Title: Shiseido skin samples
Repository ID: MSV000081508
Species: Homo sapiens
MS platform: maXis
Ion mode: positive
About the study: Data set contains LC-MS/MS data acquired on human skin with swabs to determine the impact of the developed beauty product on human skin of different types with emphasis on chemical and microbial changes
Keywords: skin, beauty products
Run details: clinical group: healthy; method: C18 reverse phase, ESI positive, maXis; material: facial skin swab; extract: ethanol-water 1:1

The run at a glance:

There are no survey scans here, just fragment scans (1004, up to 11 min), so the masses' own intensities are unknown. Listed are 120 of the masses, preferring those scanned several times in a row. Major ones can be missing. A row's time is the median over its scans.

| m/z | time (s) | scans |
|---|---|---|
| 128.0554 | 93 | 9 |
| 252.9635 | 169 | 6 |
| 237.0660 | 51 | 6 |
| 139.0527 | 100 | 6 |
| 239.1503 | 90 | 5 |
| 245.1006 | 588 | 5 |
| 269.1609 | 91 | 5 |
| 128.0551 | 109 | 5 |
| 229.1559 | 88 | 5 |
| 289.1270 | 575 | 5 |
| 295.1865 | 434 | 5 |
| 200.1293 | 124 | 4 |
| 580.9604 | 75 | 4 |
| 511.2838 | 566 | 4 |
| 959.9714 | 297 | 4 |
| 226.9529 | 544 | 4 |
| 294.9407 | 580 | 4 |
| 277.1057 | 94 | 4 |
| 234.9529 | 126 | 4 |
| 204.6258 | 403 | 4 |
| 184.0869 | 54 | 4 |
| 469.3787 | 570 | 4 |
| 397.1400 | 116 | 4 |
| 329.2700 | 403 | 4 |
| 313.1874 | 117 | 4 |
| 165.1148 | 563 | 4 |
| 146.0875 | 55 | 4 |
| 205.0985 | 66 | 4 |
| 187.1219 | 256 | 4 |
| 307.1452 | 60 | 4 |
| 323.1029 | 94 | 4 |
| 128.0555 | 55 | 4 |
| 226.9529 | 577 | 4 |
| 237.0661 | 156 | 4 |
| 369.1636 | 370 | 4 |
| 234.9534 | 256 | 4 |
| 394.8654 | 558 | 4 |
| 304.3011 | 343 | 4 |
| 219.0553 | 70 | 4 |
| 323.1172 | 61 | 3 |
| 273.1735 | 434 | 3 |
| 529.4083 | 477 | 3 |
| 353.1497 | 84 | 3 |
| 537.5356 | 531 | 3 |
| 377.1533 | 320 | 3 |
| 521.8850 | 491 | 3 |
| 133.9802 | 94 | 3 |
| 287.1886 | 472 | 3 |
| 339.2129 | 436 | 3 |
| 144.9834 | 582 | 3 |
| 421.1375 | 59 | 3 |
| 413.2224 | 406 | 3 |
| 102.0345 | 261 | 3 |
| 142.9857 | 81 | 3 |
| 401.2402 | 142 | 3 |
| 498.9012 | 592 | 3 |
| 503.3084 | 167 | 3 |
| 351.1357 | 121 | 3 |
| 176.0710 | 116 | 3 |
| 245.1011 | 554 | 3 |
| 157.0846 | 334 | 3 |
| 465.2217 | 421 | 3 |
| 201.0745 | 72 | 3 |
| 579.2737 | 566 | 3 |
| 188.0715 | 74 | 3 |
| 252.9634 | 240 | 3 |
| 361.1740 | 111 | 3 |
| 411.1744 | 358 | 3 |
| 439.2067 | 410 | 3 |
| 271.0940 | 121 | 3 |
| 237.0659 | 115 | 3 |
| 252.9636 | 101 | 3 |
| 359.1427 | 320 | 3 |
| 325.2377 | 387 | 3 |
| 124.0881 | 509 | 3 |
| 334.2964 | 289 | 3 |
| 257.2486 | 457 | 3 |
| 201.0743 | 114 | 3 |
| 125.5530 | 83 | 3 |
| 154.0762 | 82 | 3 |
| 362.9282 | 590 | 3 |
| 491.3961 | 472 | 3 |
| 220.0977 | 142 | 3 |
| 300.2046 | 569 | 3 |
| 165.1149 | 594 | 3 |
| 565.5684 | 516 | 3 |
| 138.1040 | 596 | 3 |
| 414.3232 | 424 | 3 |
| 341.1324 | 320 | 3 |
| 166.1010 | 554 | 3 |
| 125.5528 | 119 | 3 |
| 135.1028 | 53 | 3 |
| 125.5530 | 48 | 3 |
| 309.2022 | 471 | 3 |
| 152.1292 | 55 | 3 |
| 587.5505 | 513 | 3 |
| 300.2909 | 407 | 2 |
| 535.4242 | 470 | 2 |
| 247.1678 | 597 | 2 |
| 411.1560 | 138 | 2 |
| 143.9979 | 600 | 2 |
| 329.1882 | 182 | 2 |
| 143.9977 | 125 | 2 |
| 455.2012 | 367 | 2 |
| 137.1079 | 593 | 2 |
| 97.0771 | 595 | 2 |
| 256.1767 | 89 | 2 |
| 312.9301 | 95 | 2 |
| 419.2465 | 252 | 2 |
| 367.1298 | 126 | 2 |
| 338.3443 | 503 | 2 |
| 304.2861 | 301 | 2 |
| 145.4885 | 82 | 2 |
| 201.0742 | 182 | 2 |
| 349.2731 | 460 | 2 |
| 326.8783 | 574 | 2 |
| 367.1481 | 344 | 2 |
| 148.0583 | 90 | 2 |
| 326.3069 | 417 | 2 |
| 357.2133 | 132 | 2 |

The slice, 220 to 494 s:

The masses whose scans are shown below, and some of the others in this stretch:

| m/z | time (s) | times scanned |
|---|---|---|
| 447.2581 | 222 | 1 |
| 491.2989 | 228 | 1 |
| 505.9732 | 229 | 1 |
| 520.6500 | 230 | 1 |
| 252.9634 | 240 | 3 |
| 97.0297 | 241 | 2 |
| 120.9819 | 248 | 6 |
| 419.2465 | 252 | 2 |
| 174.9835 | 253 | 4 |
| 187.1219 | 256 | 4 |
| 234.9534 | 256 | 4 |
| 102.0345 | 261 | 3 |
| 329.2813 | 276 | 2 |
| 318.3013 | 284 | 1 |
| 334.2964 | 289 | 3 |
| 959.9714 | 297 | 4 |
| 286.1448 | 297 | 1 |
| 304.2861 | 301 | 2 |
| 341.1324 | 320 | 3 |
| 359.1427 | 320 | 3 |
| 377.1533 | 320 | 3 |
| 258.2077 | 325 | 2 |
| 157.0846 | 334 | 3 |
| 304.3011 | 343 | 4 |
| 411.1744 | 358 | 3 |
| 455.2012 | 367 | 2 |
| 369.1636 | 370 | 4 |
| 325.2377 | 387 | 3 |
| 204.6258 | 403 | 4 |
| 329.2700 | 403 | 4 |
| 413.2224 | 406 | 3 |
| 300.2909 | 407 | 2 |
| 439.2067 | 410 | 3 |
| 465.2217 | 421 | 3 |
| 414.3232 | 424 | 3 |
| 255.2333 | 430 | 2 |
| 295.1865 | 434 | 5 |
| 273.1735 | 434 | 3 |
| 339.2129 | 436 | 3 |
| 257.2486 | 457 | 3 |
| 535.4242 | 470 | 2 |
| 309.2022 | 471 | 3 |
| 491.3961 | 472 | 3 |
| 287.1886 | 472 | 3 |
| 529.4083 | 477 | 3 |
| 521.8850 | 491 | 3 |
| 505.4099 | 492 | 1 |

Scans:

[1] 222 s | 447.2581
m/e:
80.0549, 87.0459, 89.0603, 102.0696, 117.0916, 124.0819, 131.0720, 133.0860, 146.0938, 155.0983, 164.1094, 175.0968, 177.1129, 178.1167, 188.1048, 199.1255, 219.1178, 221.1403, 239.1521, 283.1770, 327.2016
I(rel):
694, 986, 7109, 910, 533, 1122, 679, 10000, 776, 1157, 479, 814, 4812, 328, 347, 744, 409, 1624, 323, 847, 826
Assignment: Fragments with one fitting formula: 89.0603 C4H9O2+, 87.0459 C4H7O2+. Commonly read as 89.0603 (polyethylene glycol unit), though other structures fit.

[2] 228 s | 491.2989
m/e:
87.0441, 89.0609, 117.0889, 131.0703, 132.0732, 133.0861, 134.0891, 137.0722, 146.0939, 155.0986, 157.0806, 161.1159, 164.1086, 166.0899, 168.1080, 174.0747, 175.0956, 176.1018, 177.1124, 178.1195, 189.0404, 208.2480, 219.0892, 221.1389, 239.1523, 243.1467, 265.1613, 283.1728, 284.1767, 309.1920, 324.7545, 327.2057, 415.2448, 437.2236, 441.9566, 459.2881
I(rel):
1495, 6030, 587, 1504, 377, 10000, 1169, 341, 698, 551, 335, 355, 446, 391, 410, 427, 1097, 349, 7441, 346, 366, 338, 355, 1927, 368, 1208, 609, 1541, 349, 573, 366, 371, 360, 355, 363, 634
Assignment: Fragments with one fitting formula: 89.0609 C4H9O2+, 87.0441 C4H7O2+. Commonly read as 89.0609 (polyethylene glycol unit), though other structures fit.

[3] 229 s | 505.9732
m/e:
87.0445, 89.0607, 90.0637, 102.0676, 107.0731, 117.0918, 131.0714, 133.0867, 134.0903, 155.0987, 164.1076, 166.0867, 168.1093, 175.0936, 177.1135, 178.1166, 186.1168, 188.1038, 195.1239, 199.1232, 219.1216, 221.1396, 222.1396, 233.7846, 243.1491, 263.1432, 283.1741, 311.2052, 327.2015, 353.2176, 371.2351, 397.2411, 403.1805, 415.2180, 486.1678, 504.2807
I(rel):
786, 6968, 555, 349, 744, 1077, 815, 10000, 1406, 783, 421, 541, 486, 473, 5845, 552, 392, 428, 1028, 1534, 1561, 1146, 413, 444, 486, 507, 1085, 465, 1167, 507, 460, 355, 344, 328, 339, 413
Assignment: Fragments with one fitting formula: 89.0607 C4H9O2+, 87.0445 C4H7O2+. Commonly read as 89.0607 (polyethylene glycol unit), though other structures fit.

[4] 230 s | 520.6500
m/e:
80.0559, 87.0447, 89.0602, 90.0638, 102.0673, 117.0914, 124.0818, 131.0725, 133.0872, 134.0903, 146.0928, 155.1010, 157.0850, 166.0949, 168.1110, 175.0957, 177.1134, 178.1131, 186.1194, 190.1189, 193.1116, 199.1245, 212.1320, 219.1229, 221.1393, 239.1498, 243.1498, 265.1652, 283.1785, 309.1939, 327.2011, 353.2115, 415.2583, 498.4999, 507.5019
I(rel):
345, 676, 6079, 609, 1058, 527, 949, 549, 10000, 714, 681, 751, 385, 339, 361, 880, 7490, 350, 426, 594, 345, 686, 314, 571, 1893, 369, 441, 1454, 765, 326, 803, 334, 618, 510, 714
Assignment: Fragments with one fitting formula: 89.0602 C4H9O2+, 87.0447 C4H7O2+. Commonly read as 89.0602 (polyethylene glycol unit), though other structures fit.

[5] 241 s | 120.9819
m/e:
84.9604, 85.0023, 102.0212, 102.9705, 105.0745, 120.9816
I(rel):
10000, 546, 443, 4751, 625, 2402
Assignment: Reads as inorganic or metal-containing ion.

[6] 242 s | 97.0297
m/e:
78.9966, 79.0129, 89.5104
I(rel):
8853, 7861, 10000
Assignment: Best ion formula, uncertain: C5H5O2+. A better scan would help confirm this.

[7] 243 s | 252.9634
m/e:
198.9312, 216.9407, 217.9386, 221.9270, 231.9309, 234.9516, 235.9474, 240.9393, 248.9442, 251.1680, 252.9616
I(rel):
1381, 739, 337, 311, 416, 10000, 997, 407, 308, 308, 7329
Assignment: Reads as inorganic or metal-containing ion.

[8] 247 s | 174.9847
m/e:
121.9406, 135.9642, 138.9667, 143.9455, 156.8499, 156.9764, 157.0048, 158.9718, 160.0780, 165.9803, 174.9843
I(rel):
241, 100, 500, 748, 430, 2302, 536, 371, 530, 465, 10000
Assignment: Reads as inorganic or metal-containing ion. A better scan would help confirm this.

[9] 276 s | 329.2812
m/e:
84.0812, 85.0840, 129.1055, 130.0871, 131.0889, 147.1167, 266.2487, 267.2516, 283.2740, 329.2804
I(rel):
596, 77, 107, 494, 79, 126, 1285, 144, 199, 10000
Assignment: C18H36N2O3, [M+H]+: Lauroyl Lysine or an isomer (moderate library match). CCCCCCCCCCCC(=O)NCCCCC(N)C(=O)O Could also be Lys-C12:0. (Carboxylic acids and derivatives).
Peaks: 84.0812 C5H10N+; 130.0871 C6H12NO2+; 147.1167 C11H15+; 266.2487 C17H32NO+ (loss of CH5NO2); 329.2804 C18H37N2O3+ precursor

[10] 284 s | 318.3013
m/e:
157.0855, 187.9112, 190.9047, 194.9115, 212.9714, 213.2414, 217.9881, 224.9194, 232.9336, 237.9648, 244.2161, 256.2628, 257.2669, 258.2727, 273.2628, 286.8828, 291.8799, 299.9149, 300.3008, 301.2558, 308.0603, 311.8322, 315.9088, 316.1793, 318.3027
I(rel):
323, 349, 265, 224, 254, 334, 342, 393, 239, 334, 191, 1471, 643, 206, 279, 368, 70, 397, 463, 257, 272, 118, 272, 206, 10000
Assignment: Best ion formula, uncertain: C18H40NO3+.

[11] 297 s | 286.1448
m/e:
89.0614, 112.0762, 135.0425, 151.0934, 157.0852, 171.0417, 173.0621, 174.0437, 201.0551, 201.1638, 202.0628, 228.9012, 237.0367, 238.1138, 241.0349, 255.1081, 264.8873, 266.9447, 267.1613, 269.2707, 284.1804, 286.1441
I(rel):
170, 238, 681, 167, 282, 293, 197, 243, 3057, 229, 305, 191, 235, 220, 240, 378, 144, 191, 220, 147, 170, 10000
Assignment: Ion formula C17H20NO3+; adduct and structure open. Likely class: Benzodioxoles.
Peaks: 112.0762 C6H10NO+; 135.0425 C8H7O2+; 157.0852 C8H13O3+; 201.0551 C12H9O3+ (loss of C5H11N); 286.1441 C17H20NO3+ precursor

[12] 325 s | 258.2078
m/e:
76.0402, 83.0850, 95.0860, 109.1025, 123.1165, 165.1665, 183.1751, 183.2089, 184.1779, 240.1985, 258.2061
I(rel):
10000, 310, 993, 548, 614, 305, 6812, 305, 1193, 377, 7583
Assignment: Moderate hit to N-Lauroylglycine, CCCCCCCCCCCC(=O)NCC(=O)O; C14H27NO3 as [M+H]+. The formula is firmer than the structure. Chain isomers are possible.
Peaks: 76.0402 C2H6NO2+; 83.0850 C6H11+; 95.0860 C7H11+; 109.1025 C8H13+; 123.1165 C9H15+; 183.1751 C12H23O+ (loss of C2H5NO2); 258.2061 C14H28NO3+ precursor

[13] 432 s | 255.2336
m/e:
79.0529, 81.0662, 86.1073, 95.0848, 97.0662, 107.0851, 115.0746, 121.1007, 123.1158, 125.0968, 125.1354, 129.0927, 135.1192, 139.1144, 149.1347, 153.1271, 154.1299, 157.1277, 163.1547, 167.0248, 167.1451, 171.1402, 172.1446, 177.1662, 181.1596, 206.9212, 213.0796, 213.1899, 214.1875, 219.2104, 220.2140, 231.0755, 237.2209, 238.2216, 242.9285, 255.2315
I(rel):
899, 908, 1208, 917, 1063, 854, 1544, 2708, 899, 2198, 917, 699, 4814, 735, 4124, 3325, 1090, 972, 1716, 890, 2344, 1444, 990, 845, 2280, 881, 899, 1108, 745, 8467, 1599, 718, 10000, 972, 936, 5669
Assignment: Ion formula C16H31O2+; adduct and structure open.
Peaks: 79.0529 C6H7+; 95.0848 C7H11+; 97.0662 C6H9O+; 107.0851 C8H11+; 115.0746 C6H11O2+; 121.1007 C9H13+; 123.1158 C9H15+; 125.0968 C8H13O+; 129.0927 C7H13O2+; 153.1271 C10H17O+; 167.1451 C11H19O+ (loss of C5H12O); 181.1596 C12H21O+ (loss of C4H10O); 219.2104 C16H27+ (loss of 2 H2O); 237.2209 C16H29O+ (loss of H2O); 255.2315 C16H31O2+ precursor

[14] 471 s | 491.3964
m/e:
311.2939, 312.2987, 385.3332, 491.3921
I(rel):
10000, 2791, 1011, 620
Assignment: Likely formula C27H54O7 ([M+H]+, ion C27H55O7+). Likely class: Glycerolipids.
Peaks: 311.2939 C20H39O2+; 385.3332 C23H45O4+; 491.3921 C27H55O7+ precursor

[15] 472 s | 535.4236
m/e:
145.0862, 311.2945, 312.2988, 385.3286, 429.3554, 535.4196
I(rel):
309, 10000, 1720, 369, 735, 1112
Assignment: Likely formula C29H58O8 ([M+H]+, ion C29H59O8+). Likely class: Glycerolipids.
Peaks: 311.2945 C20H39O2+; 429.3554 C25H49O5+; 535.4196 C29H59O8+ precursor

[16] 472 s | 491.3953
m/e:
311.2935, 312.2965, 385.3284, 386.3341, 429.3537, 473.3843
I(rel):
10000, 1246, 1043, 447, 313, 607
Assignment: Likely formula C27H54O7 ([M+H]+, ion C27H55O7+).
Peaks: 311.2935 C20H39O2+; 385.3284 C23H45O4+; 473.3843 C27H53O6+ (loss of H2O)

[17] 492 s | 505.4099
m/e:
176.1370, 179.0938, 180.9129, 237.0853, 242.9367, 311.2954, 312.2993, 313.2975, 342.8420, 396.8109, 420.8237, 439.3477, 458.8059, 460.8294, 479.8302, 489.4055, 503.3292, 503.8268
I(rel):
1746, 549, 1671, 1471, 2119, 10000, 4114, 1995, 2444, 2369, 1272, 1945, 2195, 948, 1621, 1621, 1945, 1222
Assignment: Best ion formula, uncertain: C28H57O7+. Another ion of the same compound would help confirm this. Some main peaks are unassigned, so the spectrum may be mixed.

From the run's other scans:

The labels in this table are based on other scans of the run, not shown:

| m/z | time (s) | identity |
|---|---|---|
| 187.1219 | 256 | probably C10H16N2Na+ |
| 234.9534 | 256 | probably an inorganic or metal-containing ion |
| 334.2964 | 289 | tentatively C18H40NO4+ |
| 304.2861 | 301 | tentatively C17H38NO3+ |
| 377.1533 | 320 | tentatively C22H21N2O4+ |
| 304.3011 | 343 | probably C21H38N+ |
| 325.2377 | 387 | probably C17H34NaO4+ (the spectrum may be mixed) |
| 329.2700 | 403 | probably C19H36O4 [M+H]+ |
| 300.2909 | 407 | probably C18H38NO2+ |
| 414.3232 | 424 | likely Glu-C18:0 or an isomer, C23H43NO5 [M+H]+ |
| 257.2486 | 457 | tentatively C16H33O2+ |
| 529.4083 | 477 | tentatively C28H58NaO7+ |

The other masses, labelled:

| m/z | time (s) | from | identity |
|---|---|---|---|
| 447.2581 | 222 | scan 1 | unassigned |
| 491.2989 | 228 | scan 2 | unassigned |
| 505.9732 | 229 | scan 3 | unassigned |
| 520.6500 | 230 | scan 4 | unassigned |
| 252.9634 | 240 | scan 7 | probably an inorganic or metal-containing ion |
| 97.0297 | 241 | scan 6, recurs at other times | tentatively C5H5O2+ (perhaps background, or a peak's tail) |
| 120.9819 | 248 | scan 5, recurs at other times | probably an inorganic or metal-containing ion (perhaps background, or a peak's tail) |
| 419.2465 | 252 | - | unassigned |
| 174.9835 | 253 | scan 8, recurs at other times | probably an inorganic or metal-containing ion (perhaps background, or a peak's tail) |
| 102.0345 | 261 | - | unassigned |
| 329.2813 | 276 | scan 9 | tentatively Lauroyl Lysine or an isomer, C18H36N2O3 [M+H]+ |
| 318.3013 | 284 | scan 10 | tentatively C18H40NO3+ |
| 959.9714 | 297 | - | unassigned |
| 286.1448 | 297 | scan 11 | C17H20NO3+ |
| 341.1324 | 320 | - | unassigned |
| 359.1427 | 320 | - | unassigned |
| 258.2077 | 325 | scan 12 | tentatively N-Lauroylglycine or an isomer, C14H27NO3 [M+H]+ |
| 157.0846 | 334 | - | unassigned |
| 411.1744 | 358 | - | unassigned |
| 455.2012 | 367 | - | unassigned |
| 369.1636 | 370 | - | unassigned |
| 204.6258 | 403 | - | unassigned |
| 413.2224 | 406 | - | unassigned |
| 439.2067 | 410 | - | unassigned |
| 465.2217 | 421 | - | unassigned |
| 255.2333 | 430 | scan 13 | C16H31O2+ |
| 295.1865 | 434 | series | likely an ethoxylated polymer, one of a series with steps of C2H4O |
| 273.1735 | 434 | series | likely an ethoxylated polymer, one of a series with steps of C2H4O |
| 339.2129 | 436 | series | likely an ethoxylated polymer, one of a series with steps of C2H4O |
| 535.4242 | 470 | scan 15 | probably C29H58O8 [M+H]+ |
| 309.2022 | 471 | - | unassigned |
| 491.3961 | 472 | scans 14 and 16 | probably C27H54O7 [M+H]+ |
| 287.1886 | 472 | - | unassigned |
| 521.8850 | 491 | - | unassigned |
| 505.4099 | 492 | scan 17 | tentatively C28H57O7+ (the spectrum may be mixed) |